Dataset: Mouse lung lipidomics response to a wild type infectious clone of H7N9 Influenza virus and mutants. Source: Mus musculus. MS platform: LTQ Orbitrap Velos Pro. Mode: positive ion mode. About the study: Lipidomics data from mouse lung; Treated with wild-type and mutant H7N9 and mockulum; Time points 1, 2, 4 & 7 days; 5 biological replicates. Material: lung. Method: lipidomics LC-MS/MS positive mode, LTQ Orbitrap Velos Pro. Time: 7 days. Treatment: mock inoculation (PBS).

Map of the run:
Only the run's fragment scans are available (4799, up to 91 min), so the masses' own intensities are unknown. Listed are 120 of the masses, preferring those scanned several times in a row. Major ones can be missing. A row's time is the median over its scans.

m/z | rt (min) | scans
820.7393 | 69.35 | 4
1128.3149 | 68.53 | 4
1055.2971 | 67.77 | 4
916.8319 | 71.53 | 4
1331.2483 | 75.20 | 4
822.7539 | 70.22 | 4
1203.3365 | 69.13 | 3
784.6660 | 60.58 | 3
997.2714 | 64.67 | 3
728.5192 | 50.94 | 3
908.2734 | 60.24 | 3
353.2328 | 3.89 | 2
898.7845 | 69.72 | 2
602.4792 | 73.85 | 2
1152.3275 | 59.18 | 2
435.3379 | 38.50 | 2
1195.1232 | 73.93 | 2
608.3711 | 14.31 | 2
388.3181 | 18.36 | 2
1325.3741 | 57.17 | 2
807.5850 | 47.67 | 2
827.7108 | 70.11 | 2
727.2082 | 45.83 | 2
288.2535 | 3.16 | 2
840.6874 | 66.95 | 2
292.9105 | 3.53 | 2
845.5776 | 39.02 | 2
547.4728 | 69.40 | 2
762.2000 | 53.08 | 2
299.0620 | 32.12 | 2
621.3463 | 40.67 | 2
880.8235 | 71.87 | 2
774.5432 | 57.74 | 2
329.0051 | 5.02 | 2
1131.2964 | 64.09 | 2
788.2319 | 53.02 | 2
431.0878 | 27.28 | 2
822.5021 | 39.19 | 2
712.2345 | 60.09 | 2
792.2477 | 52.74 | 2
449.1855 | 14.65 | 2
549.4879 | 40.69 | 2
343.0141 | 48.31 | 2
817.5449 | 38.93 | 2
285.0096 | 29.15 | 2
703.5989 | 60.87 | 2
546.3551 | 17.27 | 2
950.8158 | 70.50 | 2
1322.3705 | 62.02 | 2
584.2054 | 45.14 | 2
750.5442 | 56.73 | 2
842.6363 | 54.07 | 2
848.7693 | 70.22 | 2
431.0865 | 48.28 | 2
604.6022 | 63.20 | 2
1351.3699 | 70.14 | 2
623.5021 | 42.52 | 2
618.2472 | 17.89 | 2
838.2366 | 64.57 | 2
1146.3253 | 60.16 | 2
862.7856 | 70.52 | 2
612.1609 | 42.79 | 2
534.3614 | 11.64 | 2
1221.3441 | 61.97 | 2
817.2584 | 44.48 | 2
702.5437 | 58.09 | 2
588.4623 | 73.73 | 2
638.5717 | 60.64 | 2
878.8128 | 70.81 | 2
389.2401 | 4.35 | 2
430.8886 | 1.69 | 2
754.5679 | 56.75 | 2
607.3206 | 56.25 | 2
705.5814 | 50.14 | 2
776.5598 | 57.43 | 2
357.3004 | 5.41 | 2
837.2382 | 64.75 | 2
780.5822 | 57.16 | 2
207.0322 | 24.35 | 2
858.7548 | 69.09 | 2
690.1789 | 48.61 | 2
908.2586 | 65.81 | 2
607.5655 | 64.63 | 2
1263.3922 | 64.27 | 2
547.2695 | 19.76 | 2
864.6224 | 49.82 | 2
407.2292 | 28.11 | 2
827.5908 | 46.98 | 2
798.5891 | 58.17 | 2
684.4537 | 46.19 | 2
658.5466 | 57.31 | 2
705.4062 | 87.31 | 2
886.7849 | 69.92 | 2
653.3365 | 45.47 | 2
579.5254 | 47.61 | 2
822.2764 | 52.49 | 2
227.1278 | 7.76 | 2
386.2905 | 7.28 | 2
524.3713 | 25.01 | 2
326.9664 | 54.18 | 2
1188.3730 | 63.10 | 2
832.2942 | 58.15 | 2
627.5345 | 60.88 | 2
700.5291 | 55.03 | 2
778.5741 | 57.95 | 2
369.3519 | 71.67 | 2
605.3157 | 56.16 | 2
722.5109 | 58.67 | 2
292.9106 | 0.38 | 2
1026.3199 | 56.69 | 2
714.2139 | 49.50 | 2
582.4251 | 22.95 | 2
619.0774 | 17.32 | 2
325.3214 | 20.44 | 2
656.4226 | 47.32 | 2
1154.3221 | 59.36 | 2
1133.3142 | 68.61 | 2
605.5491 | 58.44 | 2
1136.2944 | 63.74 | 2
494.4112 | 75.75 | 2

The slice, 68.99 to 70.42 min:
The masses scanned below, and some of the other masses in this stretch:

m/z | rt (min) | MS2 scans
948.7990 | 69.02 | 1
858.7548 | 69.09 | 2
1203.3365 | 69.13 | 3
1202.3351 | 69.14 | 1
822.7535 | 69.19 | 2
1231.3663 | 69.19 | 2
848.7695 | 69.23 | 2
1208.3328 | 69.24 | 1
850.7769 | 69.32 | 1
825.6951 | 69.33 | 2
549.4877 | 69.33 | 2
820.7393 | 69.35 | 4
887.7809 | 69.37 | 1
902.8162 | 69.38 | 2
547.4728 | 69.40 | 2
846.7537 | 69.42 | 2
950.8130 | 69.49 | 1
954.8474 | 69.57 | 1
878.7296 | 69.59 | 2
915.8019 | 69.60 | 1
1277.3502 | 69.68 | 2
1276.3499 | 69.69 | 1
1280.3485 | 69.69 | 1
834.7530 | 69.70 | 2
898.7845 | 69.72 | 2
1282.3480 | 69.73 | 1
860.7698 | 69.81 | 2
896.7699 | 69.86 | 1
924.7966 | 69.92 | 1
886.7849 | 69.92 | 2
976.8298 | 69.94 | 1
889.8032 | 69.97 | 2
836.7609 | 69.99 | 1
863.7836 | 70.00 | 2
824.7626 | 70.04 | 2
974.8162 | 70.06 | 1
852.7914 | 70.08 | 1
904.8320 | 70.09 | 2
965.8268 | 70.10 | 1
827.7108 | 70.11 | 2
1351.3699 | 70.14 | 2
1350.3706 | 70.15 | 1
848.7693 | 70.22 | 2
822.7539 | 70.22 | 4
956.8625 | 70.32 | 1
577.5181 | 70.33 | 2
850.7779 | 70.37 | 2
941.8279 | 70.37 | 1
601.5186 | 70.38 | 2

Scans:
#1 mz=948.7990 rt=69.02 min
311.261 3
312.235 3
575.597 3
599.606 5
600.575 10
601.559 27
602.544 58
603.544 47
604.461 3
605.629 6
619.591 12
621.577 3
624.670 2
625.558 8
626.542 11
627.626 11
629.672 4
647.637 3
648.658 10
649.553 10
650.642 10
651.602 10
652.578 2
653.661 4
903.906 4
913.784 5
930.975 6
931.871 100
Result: Tentative composition C61H106NO6+. Likely class: Glycerolipids.
Assigned peaks:
- 626.542: C45H70O+•
- 625.558: C42H73O3+
- 602.544: C43H70O+•
- 601.559: C43H71N+•
- 600.575: C40H74NO2+

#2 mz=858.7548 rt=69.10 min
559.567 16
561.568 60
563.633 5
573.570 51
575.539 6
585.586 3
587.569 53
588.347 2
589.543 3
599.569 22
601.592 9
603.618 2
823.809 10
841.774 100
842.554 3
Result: Tentative composition C54H100NO6+.

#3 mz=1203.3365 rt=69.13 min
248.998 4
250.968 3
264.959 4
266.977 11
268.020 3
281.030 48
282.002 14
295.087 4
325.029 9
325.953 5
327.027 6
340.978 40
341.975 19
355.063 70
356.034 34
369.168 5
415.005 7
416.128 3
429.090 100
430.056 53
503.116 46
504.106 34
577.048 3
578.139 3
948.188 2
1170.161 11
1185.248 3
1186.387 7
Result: Reads as siloxane background ion. This scan alone may not settle the call.

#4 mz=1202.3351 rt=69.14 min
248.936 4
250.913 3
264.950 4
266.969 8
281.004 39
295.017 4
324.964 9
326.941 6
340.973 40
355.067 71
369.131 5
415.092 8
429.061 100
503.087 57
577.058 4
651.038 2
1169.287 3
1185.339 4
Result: Reads as siloxane background ion. This scan alone may not settle the call.

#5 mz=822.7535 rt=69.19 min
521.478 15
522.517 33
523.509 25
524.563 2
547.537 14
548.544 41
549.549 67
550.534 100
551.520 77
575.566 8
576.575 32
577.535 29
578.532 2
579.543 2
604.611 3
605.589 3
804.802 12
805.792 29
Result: Tentative composition C51H100NO6+.

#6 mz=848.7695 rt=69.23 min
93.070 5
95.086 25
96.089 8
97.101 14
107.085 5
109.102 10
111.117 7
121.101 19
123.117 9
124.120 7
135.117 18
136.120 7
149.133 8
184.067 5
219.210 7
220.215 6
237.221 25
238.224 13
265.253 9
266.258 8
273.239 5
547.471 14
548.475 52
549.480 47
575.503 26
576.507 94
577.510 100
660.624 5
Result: Ion formula C53H102NO6+; adduct and structure open. This scan alone may not settle the call.

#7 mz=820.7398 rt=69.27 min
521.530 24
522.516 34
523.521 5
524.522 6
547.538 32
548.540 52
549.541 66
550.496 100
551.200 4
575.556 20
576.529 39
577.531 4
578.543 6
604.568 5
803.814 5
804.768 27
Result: Tentative composition C51H98NO6+.

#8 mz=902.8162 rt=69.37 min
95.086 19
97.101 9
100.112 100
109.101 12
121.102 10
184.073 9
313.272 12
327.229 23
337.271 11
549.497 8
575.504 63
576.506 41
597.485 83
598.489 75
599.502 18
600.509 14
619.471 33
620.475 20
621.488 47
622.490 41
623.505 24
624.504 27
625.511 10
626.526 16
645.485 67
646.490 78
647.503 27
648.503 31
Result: Tentative composition C57H108NO6+. This scan alone may not settle the call.

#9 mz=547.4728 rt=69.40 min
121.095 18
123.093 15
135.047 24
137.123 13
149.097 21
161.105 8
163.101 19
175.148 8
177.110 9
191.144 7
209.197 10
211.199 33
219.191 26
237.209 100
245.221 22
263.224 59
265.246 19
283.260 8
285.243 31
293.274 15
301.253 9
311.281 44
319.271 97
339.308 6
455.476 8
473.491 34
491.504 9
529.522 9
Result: Ion formula C35H63O4+; adduct and structure open. This scan alone may not settle the call. Much of the strong signal is not assigned to this ion.

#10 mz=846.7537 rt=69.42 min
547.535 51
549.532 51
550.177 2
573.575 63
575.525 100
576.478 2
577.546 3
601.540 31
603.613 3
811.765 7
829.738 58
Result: Tentative composition C53H100NO6+.
Assigned peaks:
- 601.540: C36H73O6+
- 575.525: C34H71O6+

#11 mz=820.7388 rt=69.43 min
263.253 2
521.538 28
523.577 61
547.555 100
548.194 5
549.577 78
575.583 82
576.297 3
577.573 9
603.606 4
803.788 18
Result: Tentative composition C51H98NO6+.

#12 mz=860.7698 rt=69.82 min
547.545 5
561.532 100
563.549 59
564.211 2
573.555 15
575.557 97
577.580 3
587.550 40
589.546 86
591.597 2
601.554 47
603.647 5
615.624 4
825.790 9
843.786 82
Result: Tentative composition C54H102NO6+.

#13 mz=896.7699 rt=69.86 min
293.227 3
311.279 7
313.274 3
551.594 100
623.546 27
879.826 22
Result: Tentative composition C57H102NO6+.

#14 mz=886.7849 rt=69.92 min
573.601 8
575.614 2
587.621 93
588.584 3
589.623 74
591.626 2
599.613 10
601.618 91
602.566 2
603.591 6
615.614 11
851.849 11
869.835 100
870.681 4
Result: Tentative composition C56H104NO6+.

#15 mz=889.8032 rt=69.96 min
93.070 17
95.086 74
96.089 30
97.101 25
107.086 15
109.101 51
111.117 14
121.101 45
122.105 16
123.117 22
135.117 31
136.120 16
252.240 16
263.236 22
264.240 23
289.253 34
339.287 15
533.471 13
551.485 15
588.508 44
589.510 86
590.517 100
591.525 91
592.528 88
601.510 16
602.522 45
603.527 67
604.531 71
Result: Fragments with one fitting formula: 135.117 C10H15+, 123.117 C9H15+, 121.101 C9H13+, 111.117 C8H15+, 109.101 C8H13+, 107.086 C8H11+, 97.101 C7H13+, 95.086 C7H11+, 93.070 C7H9+. Formula: undetermined. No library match.

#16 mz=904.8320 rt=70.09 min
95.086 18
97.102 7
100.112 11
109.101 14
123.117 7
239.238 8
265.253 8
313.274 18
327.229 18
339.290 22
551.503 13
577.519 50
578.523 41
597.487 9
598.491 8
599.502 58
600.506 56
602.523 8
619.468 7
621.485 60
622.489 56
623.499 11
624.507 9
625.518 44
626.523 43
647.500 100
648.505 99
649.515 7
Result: Tentative composition C57H110NO6+. This scan alone may not settle the call.

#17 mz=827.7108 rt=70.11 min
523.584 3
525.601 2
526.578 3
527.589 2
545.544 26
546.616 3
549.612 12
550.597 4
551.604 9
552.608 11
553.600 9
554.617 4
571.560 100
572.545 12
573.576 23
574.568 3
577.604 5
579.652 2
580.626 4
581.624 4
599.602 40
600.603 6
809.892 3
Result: Ion formula C51H96NaO6+; adduct and structure open. This scan alone may not settle the call.

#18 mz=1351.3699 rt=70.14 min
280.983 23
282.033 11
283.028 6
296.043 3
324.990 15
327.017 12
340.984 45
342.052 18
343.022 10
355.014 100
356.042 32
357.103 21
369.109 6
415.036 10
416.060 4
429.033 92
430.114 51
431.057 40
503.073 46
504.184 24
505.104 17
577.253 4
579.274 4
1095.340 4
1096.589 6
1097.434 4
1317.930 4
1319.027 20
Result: Reads as siloxane background ion. This scan alone may not settle the call.

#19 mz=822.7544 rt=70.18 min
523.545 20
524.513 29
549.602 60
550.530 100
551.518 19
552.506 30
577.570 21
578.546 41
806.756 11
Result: Tentative composition C51H100NO6+.

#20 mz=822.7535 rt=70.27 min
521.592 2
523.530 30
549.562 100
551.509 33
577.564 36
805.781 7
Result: C51H100NO6+; most likely C51H96O6 as [M+NH4]+. No structure assigned. This scan alone may not settle the call.
Assigned peaks:
- 549.562: C37H73O2+

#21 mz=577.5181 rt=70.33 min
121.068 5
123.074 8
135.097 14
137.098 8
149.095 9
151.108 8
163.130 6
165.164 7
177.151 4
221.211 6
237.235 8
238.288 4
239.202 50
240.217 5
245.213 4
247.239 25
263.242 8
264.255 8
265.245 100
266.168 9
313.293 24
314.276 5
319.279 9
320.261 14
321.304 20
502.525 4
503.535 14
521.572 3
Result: Ion formula C37H69O4+; adduct and structure open. This scan alone may not settle the call.

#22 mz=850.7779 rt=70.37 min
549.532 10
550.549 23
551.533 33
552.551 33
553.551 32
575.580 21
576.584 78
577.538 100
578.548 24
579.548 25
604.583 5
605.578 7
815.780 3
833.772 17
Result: Tentative composition C53H102NO6+. What was isolated is the M+2 isotope of that ion.

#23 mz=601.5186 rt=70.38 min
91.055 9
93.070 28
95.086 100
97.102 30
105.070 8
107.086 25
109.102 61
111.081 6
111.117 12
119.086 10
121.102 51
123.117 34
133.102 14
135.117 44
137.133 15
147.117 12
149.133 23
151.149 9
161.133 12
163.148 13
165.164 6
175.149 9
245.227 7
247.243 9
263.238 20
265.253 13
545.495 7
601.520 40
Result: Tentative composition C39H69O4+.
Assigned peaks:
- 601.520: C39H69O4+ (precursor)
- 545.495: C36H65O3+ loss of C3H4O
- 265.253: C18H33O+
- 263.238: C18H31O+
- 247.243: C18H31+
- 245.227: C18H29+
- 175.149: C13H19+
- 165.164: C12H21+
- 163.148: C12H19+
- 161.133: C12H17+
- 151.149: C11H19+
- 149.133: C11H17+
- 147.117: C11H15+
- 137.133: C10H17+
- 135.117: C10H15+
- 133.102: C10H13+
- 123.117: C9H15+
- 121.102: C9H13+
- 119.086: C9H11+
- 111.117: C8H15+
- 111.081: C7H11O+
- 109.102: C8H13+
- 107.086: C8H11+
- 105.070: C8H9+
- 97.102: C7H13+
- 95.086: C7H11+
- 93.070: C7H9+
- 91.055: C7H7+

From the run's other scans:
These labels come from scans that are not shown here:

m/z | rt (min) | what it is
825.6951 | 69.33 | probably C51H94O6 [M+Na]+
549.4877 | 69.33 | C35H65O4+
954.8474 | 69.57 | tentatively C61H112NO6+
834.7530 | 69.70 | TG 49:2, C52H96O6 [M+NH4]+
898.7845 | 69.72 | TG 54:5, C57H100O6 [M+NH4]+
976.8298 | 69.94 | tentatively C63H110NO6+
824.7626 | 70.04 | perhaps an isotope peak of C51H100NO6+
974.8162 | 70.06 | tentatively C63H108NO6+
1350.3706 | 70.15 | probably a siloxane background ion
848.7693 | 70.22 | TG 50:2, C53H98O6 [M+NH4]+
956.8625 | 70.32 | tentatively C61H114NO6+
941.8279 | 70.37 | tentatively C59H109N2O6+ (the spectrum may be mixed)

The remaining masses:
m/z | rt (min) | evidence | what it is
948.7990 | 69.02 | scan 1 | tentatively C61H106NO6+
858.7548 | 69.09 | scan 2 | tentatively C54H100NO6+
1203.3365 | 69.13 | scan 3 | probably a siloxane background ion
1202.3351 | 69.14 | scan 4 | probably a siloxane background ion
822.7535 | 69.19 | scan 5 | tentatively C51H100NO6+
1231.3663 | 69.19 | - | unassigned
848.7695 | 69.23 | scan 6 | probably C53H102NO6+
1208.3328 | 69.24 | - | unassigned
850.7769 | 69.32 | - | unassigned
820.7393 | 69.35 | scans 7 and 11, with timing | probably [M+NH4]+ of the molecule that gives 825.6951 (C51H94O6)
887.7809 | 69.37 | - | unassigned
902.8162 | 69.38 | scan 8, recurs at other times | tentatively C57H108NO6+ (perhaps background, or a peak's tail)
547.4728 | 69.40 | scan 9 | probably C35H63O4+ (the spectrum may be mixed)
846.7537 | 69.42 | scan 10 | tentatively C53H100NO6+
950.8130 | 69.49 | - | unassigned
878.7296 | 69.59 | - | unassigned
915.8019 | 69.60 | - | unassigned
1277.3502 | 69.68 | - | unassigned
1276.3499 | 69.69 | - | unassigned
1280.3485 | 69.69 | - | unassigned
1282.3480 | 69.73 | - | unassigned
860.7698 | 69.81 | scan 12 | tentatively C54H102NO6+
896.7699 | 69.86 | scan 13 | tentatively C57H102NO6+
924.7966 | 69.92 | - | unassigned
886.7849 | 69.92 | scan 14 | tentatively C56H104NO6+
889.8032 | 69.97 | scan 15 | unassigned
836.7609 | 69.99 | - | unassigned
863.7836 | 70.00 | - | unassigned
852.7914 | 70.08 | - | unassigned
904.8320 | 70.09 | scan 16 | tentatively C57H110NO6+
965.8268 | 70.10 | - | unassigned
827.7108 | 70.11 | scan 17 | probably C51H96NaO6+
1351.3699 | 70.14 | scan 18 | probably a siloxane background ion
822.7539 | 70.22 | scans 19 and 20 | probably C51H96O6 [M+NH4]+
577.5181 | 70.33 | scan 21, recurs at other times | probably C37H69O4+ (perhaps background, or a peak's tail)
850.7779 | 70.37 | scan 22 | perhaps an isotope peak of C53H102NO6+
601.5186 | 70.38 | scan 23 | tentatively C39H69O4+

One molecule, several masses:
- At 69.33 min, 2 masses probably come from one molecule, C51H94O6: 825.6951 [M+Na]+ and 820.7393 [M+NH4]+.